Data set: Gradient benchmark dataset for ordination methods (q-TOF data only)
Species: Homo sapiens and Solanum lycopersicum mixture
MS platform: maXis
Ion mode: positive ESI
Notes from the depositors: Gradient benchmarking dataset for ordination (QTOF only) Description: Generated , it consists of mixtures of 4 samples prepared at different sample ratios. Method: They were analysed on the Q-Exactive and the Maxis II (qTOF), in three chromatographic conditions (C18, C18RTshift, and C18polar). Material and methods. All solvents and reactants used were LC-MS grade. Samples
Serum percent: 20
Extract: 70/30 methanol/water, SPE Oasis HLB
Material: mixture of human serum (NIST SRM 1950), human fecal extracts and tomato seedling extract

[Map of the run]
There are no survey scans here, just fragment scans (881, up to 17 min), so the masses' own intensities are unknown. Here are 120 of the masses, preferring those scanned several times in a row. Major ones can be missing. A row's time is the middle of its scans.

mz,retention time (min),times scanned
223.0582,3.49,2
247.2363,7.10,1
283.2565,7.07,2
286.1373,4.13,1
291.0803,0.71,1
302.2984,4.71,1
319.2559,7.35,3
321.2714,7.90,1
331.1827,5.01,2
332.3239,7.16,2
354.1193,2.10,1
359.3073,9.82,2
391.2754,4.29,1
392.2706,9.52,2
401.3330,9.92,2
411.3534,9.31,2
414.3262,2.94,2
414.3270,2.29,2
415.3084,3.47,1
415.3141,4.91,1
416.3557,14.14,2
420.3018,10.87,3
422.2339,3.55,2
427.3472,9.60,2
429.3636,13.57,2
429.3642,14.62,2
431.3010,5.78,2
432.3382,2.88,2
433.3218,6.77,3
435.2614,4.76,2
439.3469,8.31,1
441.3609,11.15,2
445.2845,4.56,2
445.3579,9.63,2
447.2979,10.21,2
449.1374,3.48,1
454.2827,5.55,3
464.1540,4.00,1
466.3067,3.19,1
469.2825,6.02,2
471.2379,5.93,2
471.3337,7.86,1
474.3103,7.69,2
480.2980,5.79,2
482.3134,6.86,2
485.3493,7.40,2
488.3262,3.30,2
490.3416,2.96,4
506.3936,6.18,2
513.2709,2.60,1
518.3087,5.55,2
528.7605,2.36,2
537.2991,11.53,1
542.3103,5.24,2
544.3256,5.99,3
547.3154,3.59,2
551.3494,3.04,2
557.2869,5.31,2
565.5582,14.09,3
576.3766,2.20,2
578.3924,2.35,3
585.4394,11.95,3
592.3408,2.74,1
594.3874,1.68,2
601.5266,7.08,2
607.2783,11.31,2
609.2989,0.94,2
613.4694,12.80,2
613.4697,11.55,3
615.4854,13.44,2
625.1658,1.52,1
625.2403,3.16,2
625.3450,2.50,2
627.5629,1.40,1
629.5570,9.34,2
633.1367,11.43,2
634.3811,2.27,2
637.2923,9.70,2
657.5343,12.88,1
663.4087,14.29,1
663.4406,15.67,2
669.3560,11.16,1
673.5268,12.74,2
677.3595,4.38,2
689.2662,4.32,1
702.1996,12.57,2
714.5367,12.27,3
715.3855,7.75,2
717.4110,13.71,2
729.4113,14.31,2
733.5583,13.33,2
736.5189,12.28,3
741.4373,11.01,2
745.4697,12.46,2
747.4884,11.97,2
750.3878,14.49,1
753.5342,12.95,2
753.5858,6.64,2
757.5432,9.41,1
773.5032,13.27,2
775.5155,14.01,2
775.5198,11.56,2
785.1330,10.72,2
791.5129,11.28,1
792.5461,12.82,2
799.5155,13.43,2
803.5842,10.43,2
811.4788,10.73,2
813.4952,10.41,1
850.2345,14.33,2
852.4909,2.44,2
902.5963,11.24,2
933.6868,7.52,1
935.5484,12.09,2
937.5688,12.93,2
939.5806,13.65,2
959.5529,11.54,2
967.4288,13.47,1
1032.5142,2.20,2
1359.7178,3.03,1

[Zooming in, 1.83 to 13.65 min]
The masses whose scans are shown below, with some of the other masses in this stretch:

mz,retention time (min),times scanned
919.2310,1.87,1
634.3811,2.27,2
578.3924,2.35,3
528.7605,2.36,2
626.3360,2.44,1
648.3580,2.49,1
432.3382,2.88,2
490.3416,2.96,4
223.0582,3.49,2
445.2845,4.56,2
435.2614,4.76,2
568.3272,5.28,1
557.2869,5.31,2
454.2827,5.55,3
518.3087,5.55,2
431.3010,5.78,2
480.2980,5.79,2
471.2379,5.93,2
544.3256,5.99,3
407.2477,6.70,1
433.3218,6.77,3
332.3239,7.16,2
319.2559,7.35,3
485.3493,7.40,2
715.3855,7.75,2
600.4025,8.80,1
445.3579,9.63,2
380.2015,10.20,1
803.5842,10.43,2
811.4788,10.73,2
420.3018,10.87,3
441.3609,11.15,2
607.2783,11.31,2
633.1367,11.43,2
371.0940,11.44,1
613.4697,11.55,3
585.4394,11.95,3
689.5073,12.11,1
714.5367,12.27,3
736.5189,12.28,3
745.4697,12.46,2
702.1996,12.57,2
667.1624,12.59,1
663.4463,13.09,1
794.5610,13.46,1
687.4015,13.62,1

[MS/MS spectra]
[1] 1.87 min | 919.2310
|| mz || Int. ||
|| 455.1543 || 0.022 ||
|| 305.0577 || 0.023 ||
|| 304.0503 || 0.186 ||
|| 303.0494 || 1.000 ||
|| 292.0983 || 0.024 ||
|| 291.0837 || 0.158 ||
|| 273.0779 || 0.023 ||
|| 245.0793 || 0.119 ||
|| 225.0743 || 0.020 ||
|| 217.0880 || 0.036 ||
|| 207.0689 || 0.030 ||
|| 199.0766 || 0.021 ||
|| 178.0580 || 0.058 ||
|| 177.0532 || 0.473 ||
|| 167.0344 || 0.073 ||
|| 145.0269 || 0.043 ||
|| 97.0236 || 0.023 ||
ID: Best ion formula, uncertain: C45H43O21+. Estimated probability 0.59.
Annotated peaks: 145.0269 = C9H5O2+ | 167.0344 = C8H7O4+ | 177.0532 = C10H9O3+ | 245.0793 = C14H13O4+ | 303.0494 = C15H11O7+

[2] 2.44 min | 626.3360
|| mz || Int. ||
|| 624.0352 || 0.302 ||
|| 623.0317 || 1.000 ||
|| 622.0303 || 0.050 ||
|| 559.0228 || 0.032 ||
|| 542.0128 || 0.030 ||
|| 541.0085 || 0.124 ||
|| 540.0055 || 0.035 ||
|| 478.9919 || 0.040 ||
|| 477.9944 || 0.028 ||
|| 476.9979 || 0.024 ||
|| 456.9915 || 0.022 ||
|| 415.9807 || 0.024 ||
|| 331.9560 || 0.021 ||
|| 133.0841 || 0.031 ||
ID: Best ion formula, uncertain: C31H44N7O7+. Some main peaks are unassigned, so the spectrum may be mixed.

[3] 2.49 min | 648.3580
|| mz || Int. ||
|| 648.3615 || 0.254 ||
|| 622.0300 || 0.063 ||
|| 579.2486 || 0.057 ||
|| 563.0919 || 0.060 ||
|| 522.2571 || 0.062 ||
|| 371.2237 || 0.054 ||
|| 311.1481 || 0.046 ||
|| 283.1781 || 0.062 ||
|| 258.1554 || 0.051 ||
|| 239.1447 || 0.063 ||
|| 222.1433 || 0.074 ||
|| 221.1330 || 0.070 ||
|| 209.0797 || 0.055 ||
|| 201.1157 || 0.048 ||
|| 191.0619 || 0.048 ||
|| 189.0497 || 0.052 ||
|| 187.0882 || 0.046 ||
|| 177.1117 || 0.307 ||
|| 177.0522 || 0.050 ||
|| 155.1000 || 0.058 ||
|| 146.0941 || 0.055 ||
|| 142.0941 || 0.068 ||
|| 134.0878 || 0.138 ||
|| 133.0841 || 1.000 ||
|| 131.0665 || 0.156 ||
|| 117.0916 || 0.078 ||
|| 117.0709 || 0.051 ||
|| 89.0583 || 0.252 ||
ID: Best ion formula, uncertain: C31H54NO13+. Estimated probability 0.77.
Annotated peaks: 89.0583 = C4H9O2+ | 117.0709 = C9H9+ | 117.0916 = C6H13O2+ | 133.0841 = C6H13O3+ | 177.1117 = C8H17O4+ | 209.0797 = C11H13O4+ | 221.1330 = C17H17+ | 239.1447 = C17H19O+ | 311.1481 = C16H23O6+ | 371.2237 = C16H35O9+ | 522.2571 = C23H40NO12+ | 648.3615 = precursor

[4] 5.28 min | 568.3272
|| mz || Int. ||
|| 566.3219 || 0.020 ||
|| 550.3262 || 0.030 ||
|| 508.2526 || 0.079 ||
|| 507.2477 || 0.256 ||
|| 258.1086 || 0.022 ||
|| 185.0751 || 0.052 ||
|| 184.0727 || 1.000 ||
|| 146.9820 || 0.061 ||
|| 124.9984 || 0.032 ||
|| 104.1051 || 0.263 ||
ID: Tentatively the lipid PC 18:1;O2 (C26H50NO10P, [M+H]+). This scan alone may not settle the call. Estimated probability 0.80.
Annotated peaks: 104.1051 = C5H14NO+ | 184.0727 = C5H15NO4P+

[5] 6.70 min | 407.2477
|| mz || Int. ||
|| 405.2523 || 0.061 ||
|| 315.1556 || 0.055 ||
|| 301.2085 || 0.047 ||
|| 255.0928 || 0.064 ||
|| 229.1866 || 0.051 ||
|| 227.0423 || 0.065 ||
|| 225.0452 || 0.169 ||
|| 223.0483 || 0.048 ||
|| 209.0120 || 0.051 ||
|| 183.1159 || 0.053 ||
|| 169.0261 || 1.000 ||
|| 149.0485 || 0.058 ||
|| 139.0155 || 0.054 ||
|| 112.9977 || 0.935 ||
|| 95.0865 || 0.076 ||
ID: Reads as siloxane background ion. This scan alone may not settle the call. Estimated probability 0.93.

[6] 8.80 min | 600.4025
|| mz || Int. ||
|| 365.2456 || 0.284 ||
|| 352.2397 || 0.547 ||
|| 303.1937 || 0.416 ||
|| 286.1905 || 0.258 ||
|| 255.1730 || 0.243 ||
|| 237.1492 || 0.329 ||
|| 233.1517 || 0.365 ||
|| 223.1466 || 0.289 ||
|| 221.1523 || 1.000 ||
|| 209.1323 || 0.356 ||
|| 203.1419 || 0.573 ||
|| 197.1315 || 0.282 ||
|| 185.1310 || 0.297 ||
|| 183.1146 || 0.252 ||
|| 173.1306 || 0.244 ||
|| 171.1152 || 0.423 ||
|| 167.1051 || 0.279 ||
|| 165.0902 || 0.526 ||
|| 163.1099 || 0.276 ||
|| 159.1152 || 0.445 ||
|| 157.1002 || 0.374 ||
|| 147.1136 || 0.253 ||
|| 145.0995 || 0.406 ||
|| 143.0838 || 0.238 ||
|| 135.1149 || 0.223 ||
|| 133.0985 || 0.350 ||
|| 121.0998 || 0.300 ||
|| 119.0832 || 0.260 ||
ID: Tentatively the lipid LPC 24:4 (C32H58NO7P, [M+H]+). This scan alone may not settle the call. Estimated probability 0.60.
Annotated peaks: 121.0998 = C9H13+ | 135.1149 = C10H15+ | 143.0838 = C11H11+ | 145.0995 = C11H13+ | 157.1002 = C12H13+ | 159.1152 = C12H15+ | 163.1099 = C11H15O+ | 165.0902 = C10H13O2+ | 167.1051 = C10H15O2+ | 171.1152 = C13H15+ | 173.1306 = C13H17+ | 185.1310 = C14H17+ | 203.1419 = C14H19O+ | 221.1523 = C14H21O2+ | 233.1517 = C15H21O2+ | 237.1492 = C14H21O3+ | 303.1937 = C19H27O3+ | 365.2456 = C18H38O5P+

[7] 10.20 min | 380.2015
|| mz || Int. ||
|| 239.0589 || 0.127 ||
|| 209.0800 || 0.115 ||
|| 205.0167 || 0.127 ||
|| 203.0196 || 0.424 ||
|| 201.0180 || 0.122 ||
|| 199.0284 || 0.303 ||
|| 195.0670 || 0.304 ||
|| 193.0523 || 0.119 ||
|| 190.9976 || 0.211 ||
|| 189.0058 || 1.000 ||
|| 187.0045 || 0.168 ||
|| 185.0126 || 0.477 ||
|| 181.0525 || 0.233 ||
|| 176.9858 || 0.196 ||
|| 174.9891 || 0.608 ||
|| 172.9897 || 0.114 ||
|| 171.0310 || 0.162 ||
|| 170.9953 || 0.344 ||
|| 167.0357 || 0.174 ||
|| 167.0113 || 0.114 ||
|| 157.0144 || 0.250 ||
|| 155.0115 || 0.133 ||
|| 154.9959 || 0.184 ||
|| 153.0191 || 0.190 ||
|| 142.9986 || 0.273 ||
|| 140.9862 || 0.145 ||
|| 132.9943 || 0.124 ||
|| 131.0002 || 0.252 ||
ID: Reads as metal adduct ion. Estimated probability 0.60.

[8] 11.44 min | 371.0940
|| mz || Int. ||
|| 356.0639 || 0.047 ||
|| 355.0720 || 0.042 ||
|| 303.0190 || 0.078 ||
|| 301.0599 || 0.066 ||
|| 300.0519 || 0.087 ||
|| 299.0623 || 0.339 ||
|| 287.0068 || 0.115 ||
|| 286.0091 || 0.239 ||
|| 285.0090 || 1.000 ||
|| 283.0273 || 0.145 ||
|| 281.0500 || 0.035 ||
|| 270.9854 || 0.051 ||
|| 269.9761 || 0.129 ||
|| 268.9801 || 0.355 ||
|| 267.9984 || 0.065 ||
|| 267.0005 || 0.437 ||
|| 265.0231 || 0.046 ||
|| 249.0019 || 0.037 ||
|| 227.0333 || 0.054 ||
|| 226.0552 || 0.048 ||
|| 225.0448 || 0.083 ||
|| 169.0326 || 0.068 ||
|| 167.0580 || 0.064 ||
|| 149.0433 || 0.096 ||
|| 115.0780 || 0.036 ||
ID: Reads as siloxane background ion. Estimated probability 0.95.

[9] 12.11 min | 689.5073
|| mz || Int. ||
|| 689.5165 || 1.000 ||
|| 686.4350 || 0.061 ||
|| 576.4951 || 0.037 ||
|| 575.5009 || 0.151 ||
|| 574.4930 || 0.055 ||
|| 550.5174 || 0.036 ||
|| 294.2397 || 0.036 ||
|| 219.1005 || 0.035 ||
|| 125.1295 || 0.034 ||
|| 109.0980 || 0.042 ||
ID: Best ion formula, uncertain: C38H74O8P+. This scan alone may not settle the call. Estimated probability 0.69.
Structure candidates for C38H73O8P [M+H]+, most likely first: CCCCCCCCC=CCCCCCCCC(=O)OC(COC(=O)CCCCCCCCCCCCCCC)COP(=O)(O)OC (0.20) | CCCCCCCCCC=CCCCCCCCC(=O)OC(COC(=O)CCCCCCCCCCCCCC)COP(=O)(O)OC (0.03) | CCCCCCC=CCCCCCCCC(=O)OC(COC(=O)CCCCCCCCCCCCCCCCC)COP(=O)(O)OC (0.03) | CCCCCCCC=CCCCCCCCC(=O)OC(COC(=O)CCCCCCCCCCCCCCCC)COP(=O)(O)OC (0.03) | CCCCCCCCC=CCCCCCCCCCCCC(=O)OC(COC(=O)CCCCCCCCCCC)COP(=O)(O)OC (0.03) | not listed (0.68)
Annotated peaks: 219.1005 = C13H15O3+ | 689.5165 = precursor

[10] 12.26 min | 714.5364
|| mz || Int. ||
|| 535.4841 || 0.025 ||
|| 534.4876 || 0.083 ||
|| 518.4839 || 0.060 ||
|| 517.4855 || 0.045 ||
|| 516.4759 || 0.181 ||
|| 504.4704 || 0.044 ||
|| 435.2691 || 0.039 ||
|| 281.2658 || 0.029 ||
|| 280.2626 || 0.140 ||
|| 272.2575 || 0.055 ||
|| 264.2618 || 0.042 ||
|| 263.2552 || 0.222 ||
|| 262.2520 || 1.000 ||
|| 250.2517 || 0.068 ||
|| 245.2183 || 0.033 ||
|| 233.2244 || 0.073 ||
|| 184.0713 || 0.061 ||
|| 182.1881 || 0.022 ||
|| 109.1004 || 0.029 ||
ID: Best ion formula, uncertain: C36H76NO12+. This spectrum alone may not be enough to confirm it. Estimated probability 0.61.
Annotated peaks: 233.2244 = C17H29+ | 250.2517 = C17H32N+ | 262.2520 = C18H32N+ | 272.2575 = C16H34NO2+ | 280.2626 = C18H34NO+ | 516.4759 = C34H62NO2+ | 517.4855 = C31H65O5+ | 534.4876 = C34H64NO3+

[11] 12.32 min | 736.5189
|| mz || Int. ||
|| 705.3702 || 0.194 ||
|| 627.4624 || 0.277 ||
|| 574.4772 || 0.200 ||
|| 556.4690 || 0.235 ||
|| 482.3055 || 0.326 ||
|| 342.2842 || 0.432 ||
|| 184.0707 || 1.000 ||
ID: Tentatively the lipid PC 30:1;O2 (C38H74NO10P, [M+H]+). This scan alone may not settle the call. Estimated probability 0.77.
Annotated peaks: 627.4624 = C32H68O9P+

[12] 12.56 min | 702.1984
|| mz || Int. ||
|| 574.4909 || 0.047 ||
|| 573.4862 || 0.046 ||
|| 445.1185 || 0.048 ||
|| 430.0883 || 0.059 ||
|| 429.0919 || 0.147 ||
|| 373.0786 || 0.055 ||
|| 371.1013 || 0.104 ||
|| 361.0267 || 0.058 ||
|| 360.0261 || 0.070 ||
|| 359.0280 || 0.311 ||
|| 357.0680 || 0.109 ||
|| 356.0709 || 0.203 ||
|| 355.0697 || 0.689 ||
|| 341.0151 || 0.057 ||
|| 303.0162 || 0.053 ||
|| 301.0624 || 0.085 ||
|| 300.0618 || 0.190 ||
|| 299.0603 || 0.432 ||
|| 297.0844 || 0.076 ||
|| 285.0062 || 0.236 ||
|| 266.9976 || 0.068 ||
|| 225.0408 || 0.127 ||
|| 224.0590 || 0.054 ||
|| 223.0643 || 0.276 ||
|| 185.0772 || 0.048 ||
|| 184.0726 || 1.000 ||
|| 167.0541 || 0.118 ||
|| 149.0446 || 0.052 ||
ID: Reads as siloxane background ion. Estimated probability 0.95.

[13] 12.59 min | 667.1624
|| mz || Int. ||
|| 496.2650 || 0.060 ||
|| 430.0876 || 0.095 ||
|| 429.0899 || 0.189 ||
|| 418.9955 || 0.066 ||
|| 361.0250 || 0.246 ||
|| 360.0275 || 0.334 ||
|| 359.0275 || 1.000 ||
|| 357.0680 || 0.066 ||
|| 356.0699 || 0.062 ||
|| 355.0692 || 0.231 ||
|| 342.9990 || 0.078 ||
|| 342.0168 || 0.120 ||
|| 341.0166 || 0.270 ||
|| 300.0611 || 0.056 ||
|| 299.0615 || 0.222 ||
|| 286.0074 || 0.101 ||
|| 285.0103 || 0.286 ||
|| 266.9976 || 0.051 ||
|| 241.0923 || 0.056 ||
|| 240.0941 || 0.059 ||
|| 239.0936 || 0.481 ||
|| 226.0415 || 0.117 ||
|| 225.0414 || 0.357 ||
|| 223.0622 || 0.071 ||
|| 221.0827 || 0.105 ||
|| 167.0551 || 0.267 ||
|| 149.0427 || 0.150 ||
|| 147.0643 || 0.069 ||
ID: Reads as siloxane background ion. Estimated probability 0.95.

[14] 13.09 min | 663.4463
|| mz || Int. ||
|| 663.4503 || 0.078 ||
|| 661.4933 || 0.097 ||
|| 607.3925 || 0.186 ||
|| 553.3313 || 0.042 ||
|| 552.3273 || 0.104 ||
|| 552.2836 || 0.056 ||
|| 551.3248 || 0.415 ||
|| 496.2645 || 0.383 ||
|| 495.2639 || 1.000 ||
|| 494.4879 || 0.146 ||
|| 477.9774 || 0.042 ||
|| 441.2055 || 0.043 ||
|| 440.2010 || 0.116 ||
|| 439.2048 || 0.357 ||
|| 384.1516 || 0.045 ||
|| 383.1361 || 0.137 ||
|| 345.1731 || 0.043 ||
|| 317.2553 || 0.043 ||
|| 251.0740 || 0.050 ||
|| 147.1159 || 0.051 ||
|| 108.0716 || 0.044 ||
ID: [M+H]+ of C42H63O4P, probably Tris(2,4-di-tert-butylphenyl)phosphate, CC(C)(C)c1ccc(OP(=O)(Oc2ccc(C(C)(C)C)cc2C(C)(C)C)Oc2ccc(C(C)(C)C)cc2C(C)(C)C)c(C(C)(C)C)c1. Estimated probability 0.82.
Structure candidates for C42H63O4P [M+H]+, most likely first: Tris(2,4-di-tert-butylphenyl)phosphate, CC(C)(C)c1ccc(OP(=O)(Oc2ccc(C(C)(C)C)cc2C(C)(C)C)Oc2ccc(C(C)(C)C)cc2C(C)(C)C)c(C(C)(C)C)c1 (0.82) | not listed (0.18)
Annotated peaks: 147.1159 = C11H15+ | 383.1361 = C22H24O4P+ | 439.2048 = C26H32O4P+ | 495.2639 = C30H40O4P+ | 551.3248 = C34H48O4P+ | 607.3925 = C38H56O4P+ | 663.4503 = precursor

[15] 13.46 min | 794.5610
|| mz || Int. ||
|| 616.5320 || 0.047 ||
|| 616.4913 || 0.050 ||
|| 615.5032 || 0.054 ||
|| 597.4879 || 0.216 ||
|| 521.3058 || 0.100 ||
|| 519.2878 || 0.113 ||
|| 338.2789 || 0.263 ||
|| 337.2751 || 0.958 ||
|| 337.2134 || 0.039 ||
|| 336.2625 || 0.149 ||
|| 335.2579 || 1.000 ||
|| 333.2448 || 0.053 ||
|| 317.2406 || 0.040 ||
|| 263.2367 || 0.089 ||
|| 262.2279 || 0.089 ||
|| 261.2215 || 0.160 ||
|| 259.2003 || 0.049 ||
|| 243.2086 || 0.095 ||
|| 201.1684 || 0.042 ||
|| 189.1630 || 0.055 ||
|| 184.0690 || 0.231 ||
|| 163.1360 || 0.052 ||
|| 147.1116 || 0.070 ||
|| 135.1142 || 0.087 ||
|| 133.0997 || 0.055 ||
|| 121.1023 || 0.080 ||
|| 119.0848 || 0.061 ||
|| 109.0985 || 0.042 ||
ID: Probably PA 42:6, C45H77O8P, as [M+NH4]+. Estimated probability 0.72.
Annotated peaks: 119.0848 = C9H11+ | 121.1023 = C9H13+ | 133.0997 = C10H13+ | 189.1630 = C14H21+ | 243.2086 = C18H27+ | 261.2215 = C18H29O+ | 263.2367 = C18H31O+ | 335.2579 = C21H35O3+ | 337.2751 = C21H37O3+ | 616.5320 = C39H70NO4+

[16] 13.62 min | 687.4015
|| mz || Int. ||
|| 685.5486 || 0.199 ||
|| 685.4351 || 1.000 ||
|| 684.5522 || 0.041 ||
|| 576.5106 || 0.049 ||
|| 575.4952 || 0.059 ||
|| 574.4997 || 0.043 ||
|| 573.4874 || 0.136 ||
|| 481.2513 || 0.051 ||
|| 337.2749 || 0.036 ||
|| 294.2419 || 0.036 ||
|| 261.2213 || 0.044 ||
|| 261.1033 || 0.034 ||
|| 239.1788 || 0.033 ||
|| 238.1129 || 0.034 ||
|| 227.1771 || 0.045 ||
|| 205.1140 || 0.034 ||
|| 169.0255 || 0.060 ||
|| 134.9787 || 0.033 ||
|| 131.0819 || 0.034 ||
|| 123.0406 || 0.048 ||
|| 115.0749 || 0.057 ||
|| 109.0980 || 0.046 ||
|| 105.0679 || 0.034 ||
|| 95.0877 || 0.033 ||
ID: Best ion formula, uncertain: C44H56NaO5+. This ion alone may not settle the call.

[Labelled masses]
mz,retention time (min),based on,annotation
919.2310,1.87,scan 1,tentatively C45H43O21+
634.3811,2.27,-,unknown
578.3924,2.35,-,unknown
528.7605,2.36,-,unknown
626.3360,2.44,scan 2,tentatively C31H44N7O7+ (the spectrum may be mixed)
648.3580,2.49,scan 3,tentatively C31H54NO13+
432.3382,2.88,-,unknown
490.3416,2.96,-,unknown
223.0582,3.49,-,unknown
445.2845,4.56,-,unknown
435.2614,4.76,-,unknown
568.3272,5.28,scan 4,"tentatively PC 18:1;O2, C26H50NO10P [M+H]+"
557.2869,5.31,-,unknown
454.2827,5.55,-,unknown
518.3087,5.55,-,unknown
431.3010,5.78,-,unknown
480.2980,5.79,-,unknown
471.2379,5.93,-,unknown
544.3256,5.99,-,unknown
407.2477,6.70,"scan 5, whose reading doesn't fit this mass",unknown
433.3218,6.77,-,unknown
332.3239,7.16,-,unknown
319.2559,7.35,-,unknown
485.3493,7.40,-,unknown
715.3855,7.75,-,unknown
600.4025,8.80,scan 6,"tentatively LPC 24:4, C32H58NO7P [M+H]+"
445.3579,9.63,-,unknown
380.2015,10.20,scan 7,probably a metal adduct ion
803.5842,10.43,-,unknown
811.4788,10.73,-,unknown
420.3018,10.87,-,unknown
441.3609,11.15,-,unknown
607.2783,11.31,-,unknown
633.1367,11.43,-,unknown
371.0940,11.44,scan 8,probably a siloxane background ion
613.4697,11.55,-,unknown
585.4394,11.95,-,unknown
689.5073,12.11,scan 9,tentatively C38H74O8P+
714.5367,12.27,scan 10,tentatively C36H76NO12+
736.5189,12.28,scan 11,"tentatively PC 30:1;O2, C38H74NO10P [M+H]+"
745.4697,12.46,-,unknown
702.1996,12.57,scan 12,probably a siloxane background ion
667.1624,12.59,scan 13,probably a siloxane background ion
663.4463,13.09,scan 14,"likely Tris(2,4-di-tert-butylphenyl)phosphate, C42H63O4P [M+H]+, usually a lab contaminant"
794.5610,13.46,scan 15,"likely PA 42:6, C45H77O8P [M+NH4]+"
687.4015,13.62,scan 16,tentatively C44H56NaO5+